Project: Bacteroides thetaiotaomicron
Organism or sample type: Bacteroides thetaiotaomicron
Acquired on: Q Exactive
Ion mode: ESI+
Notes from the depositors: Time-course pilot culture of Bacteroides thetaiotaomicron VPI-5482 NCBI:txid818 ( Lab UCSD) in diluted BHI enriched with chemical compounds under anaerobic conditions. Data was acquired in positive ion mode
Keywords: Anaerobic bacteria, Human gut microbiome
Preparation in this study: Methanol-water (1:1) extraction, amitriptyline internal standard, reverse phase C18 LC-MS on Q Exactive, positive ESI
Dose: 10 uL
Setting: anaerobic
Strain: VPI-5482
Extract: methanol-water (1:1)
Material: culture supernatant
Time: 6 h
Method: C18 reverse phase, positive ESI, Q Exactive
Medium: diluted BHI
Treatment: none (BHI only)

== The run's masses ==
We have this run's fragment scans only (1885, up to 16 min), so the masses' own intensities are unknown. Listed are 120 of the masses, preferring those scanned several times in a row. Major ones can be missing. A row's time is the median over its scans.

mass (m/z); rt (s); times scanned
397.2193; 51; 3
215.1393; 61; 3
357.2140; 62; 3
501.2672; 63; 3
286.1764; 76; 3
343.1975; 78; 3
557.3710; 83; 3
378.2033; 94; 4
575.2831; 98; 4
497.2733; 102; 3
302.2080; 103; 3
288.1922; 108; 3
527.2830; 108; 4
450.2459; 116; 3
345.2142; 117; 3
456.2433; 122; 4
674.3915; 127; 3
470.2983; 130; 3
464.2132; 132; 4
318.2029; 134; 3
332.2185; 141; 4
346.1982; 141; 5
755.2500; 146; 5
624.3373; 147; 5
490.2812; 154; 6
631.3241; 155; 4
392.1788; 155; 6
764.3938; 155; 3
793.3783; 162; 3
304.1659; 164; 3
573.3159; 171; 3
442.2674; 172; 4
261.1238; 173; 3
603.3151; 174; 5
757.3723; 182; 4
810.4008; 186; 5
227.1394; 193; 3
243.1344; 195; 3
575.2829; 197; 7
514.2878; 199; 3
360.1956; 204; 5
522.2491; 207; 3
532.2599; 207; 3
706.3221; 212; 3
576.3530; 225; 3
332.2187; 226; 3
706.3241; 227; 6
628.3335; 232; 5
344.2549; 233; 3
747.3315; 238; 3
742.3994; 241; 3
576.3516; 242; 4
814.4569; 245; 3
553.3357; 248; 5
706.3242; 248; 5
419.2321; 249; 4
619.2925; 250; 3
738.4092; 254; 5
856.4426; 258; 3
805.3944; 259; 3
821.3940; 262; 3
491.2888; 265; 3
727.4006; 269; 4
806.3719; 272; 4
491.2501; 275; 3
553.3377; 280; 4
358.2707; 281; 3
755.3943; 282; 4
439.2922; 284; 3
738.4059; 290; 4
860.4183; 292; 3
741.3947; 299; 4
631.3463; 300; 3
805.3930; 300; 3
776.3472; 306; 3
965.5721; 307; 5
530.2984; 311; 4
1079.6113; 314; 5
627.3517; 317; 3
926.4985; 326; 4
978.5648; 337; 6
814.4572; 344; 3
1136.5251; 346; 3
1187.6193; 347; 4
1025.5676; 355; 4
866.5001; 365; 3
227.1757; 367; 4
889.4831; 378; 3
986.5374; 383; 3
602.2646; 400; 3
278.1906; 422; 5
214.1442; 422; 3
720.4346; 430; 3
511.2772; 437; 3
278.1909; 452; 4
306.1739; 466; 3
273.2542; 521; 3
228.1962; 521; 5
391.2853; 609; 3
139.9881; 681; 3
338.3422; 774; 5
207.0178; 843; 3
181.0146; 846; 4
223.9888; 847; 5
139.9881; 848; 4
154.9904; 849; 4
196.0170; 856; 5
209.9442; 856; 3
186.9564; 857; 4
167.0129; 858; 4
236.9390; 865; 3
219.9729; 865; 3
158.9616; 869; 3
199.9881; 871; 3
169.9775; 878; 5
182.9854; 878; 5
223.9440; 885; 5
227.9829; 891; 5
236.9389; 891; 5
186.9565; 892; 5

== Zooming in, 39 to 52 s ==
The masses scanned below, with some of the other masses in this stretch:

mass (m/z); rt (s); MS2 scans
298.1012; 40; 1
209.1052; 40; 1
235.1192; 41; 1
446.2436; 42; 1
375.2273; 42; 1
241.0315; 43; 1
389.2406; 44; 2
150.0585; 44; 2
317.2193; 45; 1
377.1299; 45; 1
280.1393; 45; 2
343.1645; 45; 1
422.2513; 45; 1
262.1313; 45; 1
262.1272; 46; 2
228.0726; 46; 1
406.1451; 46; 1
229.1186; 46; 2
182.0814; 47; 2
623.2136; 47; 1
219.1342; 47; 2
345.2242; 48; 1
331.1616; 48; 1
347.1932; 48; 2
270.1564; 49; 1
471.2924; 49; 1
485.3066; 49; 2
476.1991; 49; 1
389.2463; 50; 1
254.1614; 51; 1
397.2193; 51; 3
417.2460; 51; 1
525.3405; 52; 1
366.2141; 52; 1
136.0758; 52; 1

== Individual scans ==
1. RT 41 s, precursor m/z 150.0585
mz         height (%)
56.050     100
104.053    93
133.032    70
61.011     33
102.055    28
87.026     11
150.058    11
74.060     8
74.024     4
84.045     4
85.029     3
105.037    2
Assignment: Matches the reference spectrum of Methionine. Formula C5H11NO2S, ion [M+H]+, structure CSCCC(N)C(=O)O.
Annotated peaks:
56.050 C3H6N+
61.011 C2H5S+
74.024 C2H4NO2+
74.060 C3H8NO+
84.045 C4H6NO+
85.029 C4H5O2+
87.026 C4H7S+
102.055 C4H8NO2+
104.053 C4H10NS+
105.037 C4H9OS+
133.032 C5H9O2S+
150.058 precursor

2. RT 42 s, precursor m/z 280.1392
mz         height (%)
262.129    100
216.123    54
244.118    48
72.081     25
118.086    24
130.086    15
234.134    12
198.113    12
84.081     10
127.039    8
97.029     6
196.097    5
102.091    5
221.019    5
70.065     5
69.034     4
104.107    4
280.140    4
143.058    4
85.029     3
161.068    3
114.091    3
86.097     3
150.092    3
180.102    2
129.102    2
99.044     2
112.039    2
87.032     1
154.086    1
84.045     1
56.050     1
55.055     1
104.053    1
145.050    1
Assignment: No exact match. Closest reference: a known compound, CC(C)(C)C(N)C(=O)OCC(=O)C(O)C(O)C(O)CO ([M+H]+ 294.1547), shifted by -14.0157 (-CH2). Formula C11H21NO7, [M+H]+. Most simply one CH2 fewer (demethylated form or lower homolog), position undetermined. The scaffold is a hypothesis.
Annotated peaks:
55.055 C4H7+
70.065 C4H8N+
72.081 C4H10N+
84.081 C5H10N+
85.029 C4H5O2+
86.097 C5H12N+
97.029 C5H5O2+
102.091 C5H12NO+
114.091 C6H12NO+
118.086 C5H12NO2+
130.086 C6H12NO2+
150.092 C9H12NO+
154.086 C8H12NO2+
196.097 C10H14NO3+
198.113 C10H16NO3+
216.123 C10H18NO4+
234.134 C10H20NO5+
244.118 C11H18NO5+
262.129 C11H20NO6+
280.140 precursor

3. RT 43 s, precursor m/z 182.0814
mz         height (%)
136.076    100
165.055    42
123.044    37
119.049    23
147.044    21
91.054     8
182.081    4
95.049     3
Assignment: C9H11NO3, seen as [M+H]+. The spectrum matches Tyrosine, C(=O)(O)C(N)Cc1ccc(O)cc1 (MSI level 2).
Annotated peaks:
91.054 C7H7+
95.049 C6H7O+
119.049 C8H7O+
123.044 C7H7O2+
136.076 C8H10NO+
147.044 C9H7O2+
165.055 C9H9O3+
182.081 precursor

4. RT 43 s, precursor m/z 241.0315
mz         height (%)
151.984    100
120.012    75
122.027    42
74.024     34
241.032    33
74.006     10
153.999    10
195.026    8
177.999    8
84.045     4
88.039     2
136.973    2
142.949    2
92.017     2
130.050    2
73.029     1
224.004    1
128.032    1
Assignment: Putatively Cystine (C6H12N2O4S2, [M+H]+): S(CC(N)C(=O)O)SCC(N)C(=O)O.
Annotated peaks:
73.029 C3H5O2+
74.006 C2H4NS+
74.024 C2H4NO2+
88.039 C3H6NO2+
92.017 C2H6NOS+
120.012 C3H6NO2S+
122.027 C3H8NO2S+
136.973 C3H5O2S2+
151.984 C3H6NO2S2+
153.999 C3H8NO2S2+
177.999 C5H8NO2S2+
195.026 C5H11N2O2S2+
224.004 C6H10NO4S2+
241.032 precursor

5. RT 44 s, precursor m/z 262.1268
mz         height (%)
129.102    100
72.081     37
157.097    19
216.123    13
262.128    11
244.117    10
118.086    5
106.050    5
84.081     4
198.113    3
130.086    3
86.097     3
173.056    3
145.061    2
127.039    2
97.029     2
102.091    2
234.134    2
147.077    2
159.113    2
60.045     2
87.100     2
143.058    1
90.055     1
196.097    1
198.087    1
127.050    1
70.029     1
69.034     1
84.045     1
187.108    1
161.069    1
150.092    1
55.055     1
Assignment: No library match. Formula: undetermined. By mass alone: 157.097 C7H13N2O2+, 129.102 C6H13N2O+, 118.086 C5H12NO2+, 106.050 C3H8NO3+, 72.081 C4H10N+.

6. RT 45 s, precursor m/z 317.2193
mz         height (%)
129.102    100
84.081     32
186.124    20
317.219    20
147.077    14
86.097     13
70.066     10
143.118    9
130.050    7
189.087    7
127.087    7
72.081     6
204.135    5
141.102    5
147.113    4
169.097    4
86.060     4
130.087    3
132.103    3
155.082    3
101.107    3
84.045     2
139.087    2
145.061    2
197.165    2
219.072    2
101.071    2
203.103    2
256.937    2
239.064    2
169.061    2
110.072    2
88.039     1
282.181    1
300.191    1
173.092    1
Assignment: Ion C14H29N4O4+, likely [M+H]+ of C14H28N4O4; structure open. This scan alone may not settle the call.
Annotated peaks:
70.066 C4H8N+
72.081 C4H10N+
84.081 C5H10N+
86.097 C5H12N+
127.087 C6H11N2O+
129.102 C6H13N2O+
130.050 C5H8NO3+
141.102 C7H13N2O+
143.118 C7H15N2O+
147.077 C5H11N2O3+
147.113 C6H15N2O2+
186.124 C8H16N3O2+
189.087 C7H13N2O4+
204.135 C8H18N3O3+
317.219 precursor

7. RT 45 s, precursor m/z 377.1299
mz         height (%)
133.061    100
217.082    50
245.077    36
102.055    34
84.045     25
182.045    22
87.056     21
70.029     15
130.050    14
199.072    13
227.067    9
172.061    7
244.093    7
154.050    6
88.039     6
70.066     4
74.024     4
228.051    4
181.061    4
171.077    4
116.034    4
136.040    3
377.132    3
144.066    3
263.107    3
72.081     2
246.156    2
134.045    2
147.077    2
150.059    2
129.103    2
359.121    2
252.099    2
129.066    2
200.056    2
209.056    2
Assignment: Ion C13H21N4O9+, likely [M+H]+ of C13H20N4O9; structure open.
Annotated peaks:
70.029 C3H4NO+
70.066 C4H8N+
74.024 C2H4NO2+
84.045 C4H6NO+
87.056 C3H7N2O+
88.039 C3H6NO2+
102.055 C4H8NO2+
130.050 C5H8NO3+
133.061 C4H9N2O3+
154.050 C7H8NO3+
172.061 C7H10NO4+
181.061 C8H9N2O3+
182.045 C8H8NO4+
199.072 C8H11N2O4+
217.082 C8H13N2O5+
227.067 C9H11N2O5+
228.051 C9H10NO6+
244.093 C9H14N3O5+
245.077 C9H13N2O6+
377.132 precursor
Possible structures for C13H20N4O9 [M+H]+ (probability):
Asp-Glu-Asn, NC(=O)CC(NC(=O)C(CCC(=O)O)NC(=O)C(N)CC(=O)O)C(=O)O (0.46)
Glu-Asp-Asn, NC(=O)CC(NC(=O)C(CC(=O)O)NC(=O)C(N)CCC(=O)O)C(=O)O (0.03)
something else (0.51)

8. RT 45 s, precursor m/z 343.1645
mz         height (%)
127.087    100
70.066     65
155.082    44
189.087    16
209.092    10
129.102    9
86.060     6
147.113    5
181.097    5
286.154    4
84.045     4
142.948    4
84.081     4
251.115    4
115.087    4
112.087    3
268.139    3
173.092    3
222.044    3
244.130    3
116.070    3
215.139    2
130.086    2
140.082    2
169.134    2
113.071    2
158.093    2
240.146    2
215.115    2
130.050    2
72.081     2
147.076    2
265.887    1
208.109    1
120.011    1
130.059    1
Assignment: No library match. Formula: undetermined. By mass alone: 155.082 C7H11N2O2+, 147.113 C6H15N2O2+, 129.102 C6H13N2O+, 127.087 C6H11N2O+, 86.060 C4H8NO+, 70.066 C4H8N+. Possible markers: 70.066 (proline immonium).

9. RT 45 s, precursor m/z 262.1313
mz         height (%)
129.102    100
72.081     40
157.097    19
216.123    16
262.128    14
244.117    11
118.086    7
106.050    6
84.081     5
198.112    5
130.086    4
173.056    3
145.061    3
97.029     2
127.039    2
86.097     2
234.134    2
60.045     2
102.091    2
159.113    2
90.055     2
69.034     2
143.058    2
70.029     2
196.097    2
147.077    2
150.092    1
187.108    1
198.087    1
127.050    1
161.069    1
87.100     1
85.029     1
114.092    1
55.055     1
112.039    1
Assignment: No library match. Formula: undetermined. By mass alone: 157.097 C7H13N2O2+, 129.102 C6H13N2O+, 118.086 C5H12NO2+, 72.081 C4H10N+.

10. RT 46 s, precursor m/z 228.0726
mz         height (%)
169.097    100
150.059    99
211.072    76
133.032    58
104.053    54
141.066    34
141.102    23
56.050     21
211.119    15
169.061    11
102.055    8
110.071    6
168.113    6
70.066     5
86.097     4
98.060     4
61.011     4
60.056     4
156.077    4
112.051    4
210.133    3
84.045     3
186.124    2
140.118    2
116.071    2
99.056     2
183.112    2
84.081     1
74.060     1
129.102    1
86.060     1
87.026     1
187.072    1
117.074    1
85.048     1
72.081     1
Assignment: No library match. Formula: undetermined. By mass alone: 169.061 C7H9N2O3+, 110.071 C5H8N3+, 102.055 C4H8NO2+.

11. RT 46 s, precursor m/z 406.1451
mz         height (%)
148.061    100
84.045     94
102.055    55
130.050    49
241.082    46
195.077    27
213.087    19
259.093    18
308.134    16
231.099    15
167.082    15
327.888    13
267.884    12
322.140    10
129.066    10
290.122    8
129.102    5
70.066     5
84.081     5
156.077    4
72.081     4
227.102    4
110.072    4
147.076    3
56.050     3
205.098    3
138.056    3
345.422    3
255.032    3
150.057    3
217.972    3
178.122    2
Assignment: Tentatively H-Glu-Glu-Glu-OH, NC(CCC(=O)O)C(=O)NC(CCC(=O)O)C(=O)NC(CCC(=O)O)C(=O)O or a related isomer (C15H23N3O10, [M+H]+).
Annotated peaks:
70.066 C4H8N+
84.045 C4H6NO+
84.081 C5H10N+
102.055 C4H8NO2+
129.066 C5H9N2O2+
129.102 C6H13N2O+
130.050 C5H8NO3+
148.061 C5H10NO4+
156.077 C6H10N3O2+
167.082 C8H11N2O2+
195.077 C9H11N2O3+
213.087 C9H13N2O4+
231.099 C9H15N2O5+
241.082 C10H13N2O5+
259.093 C10H15N2O6+
308.134 C12H22NO8+

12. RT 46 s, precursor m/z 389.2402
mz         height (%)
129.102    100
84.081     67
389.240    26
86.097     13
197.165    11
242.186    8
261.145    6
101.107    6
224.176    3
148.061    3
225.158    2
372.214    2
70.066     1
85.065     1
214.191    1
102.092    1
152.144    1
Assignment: Tentatively Lys-Ile-Glu, CCC(C)C(NC(=O)C(N)CCCCN)C(=O)NC(CCC(=O)O)C(=O)O or a related isomer (C17H32N4O6, [M+H]+).
Annotated peaks:
84.081 C5H10N+
86.097 C5H12N+
101.107 C5H13N2+
129.102 C6H13N2O+
197.165 C11H21N2O+
242.186 C12H24N3O2+
261.145 C11H21N2O5+
389.240 precursor
Possible structures for C17H32N4O6 [M+H]+ (probability):
Lys-Ile-Glu, CCC(C)C(NC(=O)C(N)CCCCN)C(=O)NC(CCC(=O)O)C(=O)O (0.30)
Lys-Leu-Glu, CC(C)CC(NC(=O)C(N)CCCCN)C(=O)NC(CCC(=O)O)C(=O)O (0.11)
something else (0.59)

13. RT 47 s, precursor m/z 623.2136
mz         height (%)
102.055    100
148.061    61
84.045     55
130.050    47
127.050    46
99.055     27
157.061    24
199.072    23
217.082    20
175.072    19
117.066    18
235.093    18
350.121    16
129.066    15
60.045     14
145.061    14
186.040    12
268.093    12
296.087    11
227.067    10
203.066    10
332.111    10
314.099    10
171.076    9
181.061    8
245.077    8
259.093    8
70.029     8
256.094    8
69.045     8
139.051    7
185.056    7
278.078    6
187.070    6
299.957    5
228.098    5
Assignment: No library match. Formula: undetermined. By mass alone: 171.076 C7H11N2O3+, 157.061 C6H9N2O3+, 148.061 C5H10NO4+, 145.061 C5H9N2O3+, 139.051 C6H7N2O2+, 130.050 C5H8NO3+, 129.066 C5H9N2O2+, 127.050 C5H7N2O2+, 117.066 C4H9N2O2+, 102.055 C4H8NO2+, 99.055 C4H7N2O+, 84.045 C4H6NO+, 70.029 C3H4NO+, 69.045 C3H5N2+, 60.045 C2H6NO+. Possible markers: 84.045 (glutamate or glutamine fragment).

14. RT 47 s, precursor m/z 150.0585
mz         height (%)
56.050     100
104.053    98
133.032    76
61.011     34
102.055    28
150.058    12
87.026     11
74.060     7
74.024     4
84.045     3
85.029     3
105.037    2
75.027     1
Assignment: Level 2: Methionine | C5H11NO2S | [M+H]+ | CSCCC(N)C(=O)O.
Annotated peaks:
56.050 C3H6N+
61.011 C2H5S+
74.024 C2H4NO2+
74.060 C3H8NO+
84.045 C4H6NO+
85.029 C4H5O2+
87.026 C4H7S+
102.055 C4H8NO2+
104.053 C4H10NS+
105.037 C4H9OS+
133.032 C5H9O2S+
150.058 precursor

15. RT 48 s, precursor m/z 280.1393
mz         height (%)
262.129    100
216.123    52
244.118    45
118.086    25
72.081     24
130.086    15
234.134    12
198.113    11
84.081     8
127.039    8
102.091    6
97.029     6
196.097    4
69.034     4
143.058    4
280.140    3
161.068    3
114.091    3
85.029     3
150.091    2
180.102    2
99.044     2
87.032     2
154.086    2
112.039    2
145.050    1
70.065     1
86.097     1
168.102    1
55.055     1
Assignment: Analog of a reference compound (CC(C)(C)C(N)C(=O)OCC(=O)C(O)C(O)C(O)CO); mass difference -14.0157, -CH2. Ion C11H22NO7+, neutral C11H21NO7. Suggests one CH2 fewer (demethylated form or lower homolog). The formula is firmer than the structure.
Annotated peaks:
55.055 C4H7+
70.065 C4H8N+
72.081 C4H10N+
84.081 C5H10N+
85.029 C4H5O2+
86.097 C5H12N+
97.029 C5H5O2+
102.091 C5H12NO+
114.091 C6H12NO+
118.086 C5H12NO2+
130.086 C6H12NO2+
150.091 C9H12NO+
154.086 C8H12NO2+
168.102 C9H14NO2+
196.097 C10H14NO3+
198.113 C10H16NO3+
216.123 C10H18NO4+
234.134 C10H20NO5+
244.118 C11H18NO5+
262.129 C11H20NO6+
280.140 precursor

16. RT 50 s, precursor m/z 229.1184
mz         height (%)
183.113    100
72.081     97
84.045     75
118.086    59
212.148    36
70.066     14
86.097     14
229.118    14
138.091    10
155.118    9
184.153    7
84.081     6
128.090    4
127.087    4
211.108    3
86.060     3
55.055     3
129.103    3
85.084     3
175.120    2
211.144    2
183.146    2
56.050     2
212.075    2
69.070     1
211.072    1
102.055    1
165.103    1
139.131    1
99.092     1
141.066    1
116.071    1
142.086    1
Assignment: Composition C10H17N2O4+; not identified further.
Annotated peaks:
70.066 C4H8N+
72.081 C4H10N+
84.045 C4H6NO+
84.081 C5H10N+
86.097 C5H12N+
118.086 C5H12NO2+
127.087 C6H11N2O+
138.091 C8H12NO+
155.118 C8H15N2O+
183.113 C9H15N2O2+
229.118 precursor

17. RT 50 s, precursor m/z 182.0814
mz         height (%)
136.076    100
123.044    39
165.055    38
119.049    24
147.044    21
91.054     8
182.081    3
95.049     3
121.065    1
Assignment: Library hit: Tyrosine; C9H11NO3; [M+H]+; c1(CC(N)C(=O)O)ccc(O)cc1.
Annotated peaks:
91.054 C7H7+
95.049 C6H7O+
119.049 C8H7O+
121.065 C8H9O+
123.044 C7H7O2+
136.076 C8H10NO+
147.044 C9H7O2+
165.055 C9H9O3+
182.081 precursor

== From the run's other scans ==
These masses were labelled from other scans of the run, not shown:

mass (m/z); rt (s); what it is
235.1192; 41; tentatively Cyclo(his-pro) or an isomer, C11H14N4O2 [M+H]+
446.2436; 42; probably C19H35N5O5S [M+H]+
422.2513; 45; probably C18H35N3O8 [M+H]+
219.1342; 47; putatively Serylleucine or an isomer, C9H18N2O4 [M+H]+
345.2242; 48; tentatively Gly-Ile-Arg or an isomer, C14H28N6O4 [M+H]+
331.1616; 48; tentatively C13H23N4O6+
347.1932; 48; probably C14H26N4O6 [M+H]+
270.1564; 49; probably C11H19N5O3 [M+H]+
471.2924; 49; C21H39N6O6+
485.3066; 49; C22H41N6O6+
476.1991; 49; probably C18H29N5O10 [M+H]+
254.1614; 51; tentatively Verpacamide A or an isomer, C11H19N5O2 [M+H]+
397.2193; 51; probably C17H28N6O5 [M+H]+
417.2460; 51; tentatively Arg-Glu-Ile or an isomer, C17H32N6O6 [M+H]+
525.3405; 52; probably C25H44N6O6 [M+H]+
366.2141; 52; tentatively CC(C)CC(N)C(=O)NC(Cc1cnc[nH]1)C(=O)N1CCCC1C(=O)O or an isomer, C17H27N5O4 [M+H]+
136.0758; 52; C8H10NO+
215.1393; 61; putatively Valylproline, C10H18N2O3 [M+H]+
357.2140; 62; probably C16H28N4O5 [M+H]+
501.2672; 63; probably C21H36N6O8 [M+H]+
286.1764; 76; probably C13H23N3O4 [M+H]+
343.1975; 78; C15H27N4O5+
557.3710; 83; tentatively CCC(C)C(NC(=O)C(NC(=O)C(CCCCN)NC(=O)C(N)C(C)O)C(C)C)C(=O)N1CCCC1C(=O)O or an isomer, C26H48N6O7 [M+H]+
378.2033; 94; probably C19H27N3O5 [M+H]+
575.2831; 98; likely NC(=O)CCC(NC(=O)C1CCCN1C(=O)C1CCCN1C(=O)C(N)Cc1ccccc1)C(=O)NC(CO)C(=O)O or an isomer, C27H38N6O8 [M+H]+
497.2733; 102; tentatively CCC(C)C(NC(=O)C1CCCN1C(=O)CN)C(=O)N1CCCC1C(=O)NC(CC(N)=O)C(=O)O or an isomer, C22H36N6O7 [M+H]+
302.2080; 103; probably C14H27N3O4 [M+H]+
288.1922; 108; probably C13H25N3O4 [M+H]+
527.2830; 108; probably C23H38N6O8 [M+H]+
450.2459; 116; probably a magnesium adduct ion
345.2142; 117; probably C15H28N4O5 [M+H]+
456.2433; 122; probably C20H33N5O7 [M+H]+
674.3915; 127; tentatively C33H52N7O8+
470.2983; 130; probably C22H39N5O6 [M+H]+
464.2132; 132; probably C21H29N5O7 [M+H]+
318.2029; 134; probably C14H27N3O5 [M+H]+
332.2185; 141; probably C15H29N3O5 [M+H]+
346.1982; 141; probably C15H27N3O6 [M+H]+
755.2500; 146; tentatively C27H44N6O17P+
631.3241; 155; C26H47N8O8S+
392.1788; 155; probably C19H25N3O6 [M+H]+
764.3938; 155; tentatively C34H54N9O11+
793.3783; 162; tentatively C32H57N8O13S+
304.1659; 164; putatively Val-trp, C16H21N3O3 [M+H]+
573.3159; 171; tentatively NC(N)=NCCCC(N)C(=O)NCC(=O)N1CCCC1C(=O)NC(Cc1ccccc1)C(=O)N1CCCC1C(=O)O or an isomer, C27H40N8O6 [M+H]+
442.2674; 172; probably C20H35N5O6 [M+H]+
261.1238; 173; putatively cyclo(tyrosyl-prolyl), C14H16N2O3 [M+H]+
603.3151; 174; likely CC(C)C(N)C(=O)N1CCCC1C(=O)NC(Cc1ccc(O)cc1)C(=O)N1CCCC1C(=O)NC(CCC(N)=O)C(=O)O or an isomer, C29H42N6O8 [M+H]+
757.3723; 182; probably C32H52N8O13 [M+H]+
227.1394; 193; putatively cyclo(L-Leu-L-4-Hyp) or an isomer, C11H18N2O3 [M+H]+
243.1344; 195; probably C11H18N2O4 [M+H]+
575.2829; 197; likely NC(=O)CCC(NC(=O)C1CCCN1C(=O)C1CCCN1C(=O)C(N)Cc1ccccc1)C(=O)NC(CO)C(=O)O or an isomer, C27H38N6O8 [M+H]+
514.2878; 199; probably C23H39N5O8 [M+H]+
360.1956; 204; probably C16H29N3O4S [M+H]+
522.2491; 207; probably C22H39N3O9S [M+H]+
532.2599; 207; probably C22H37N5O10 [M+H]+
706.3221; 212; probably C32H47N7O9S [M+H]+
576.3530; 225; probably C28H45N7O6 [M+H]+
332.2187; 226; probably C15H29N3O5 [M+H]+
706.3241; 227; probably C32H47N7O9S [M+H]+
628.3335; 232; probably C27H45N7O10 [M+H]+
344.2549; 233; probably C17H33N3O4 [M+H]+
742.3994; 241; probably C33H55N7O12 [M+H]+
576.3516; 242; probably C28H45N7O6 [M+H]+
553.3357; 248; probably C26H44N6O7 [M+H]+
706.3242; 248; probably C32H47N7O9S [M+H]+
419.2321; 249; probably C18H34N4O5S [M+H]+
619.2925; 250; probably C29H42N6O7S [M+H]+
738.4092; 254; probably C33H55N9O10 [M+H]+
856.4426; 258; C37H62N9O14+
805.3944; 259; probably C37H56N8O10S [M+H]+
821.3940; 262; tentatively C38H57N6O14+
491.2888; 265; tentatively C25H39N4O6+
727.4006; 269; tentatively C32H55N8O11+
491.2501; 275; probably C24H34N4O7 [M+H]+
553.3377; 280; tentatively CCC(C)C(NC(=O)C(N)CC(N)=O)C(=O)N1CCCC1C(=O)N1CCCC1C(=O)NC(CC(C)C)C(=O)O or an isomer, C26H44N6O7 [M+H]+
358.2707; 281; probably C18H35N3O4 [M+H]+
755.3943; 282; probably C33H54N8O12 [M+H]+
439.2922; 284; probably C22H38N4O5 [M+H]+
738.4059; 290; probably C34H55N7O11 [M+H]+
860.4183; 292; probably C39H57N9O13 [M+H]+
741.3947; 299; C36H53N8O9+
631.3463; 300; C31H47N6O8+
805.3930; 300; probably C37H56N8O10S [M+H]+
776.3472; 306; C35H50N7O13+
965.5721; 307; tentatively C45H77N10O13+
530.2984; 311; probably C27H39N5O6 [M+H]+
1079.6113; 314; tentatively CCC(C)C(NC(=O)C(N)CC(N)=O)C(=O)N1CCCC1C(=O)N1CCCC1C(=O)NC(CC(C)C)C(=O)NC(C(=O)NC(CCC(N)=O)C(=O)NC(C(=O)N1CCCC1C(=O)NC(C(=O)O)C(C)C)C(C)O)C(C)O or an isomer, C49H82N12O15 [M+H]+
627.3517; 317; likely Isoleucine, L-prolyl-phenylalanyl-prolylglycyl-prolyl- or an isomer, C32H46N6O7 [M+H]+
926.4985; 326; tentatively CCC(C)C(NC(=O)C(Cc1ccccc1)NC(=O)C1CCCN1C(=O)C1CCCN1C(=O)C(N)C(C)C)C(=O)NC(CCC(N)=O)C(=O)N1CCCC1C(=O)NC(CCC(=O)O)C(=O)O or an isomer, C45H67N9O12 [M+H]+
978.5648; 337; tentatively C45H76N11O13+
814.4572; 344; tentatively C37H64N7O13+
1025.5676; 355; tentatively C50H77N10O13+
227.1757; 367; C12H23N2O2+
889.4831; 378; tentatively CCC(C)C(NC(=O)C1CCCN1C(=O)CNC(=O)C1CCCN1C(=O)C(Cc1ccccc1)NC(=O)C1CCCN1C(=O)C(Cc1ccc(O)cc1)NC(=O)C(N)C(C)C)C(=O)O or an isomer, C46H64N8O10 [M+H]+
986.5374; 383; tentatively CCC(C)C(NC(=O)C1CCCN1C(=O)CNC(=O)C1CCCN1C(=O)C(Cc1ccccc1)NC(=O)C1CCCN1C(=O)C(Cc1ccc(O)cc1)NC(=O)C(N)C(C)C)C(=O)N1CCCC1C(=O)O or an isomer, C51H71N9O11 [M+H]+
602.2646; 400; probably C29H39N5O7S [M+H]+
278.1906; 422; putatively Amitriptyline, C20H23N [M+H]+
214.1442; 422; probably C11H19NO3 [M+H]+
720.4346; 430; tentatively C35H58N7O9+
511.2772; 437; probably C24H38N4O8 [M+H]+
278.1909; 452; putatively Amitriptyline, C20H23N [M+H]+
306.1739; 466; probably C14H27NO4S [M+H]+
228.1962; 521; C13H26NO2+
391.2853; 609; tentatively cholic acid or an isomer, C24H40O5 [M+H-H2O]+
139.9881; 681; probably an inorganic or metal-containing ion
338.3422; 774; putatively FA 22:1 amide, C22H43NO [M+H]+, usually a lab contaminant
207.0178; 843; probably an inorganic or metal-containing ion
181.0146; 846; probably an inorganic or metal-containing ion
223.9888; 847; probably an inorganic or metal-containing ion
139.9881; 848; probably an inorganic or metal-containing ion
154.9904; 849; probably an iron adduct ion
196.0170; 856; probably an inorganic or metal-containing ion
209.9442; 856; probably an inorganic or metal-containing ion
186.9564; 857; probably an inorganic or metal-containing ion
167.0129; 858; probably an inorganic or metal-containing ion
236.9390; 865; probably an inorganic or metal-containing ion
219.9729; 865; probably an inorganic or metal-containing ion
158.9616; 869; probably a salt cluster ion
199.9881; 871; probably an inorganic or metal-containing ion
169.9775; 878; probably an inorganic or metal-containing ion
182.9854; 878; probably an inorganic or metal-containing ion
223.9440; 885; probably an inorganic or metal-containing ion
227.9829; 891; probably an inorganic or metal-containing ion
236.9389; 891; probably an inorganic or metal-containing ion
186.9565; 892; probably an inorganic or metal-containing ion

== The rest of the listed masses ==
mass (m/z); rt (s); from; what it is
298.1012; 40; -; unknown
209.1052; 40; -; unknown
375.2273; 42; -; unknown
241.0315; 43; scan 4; putatively Cystine, C6H12N2O4S2 [M+H]+
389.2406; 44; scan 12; tentatively Lys-Ile-Glu or an isomer, C17H32N4O6 [M+H]+
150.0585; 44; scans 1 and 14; putatively Methionine, C5H11NO2S [M+H]+
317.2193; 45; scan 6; probably C14H28N4O4 [M+H]+
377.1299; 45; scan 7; probably C13H20N4O9 [M+H]+
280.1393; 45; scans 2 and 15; probably C11H21NO7 [M+H]+
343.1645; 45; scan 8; unknown
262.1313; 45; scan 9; unknown
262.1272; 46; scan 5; unknown
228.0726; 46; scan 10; unknown
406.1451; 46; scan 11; tentatively H-Glu-Glu-Glu-OH or an isomer, C15H23N3O10 [M+H]+
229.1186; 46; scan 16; C10H17N2O4+
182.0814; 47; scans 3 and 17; putatively Tyrosine, C9H11NO3 [M+H]+
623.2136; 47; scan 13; unknown
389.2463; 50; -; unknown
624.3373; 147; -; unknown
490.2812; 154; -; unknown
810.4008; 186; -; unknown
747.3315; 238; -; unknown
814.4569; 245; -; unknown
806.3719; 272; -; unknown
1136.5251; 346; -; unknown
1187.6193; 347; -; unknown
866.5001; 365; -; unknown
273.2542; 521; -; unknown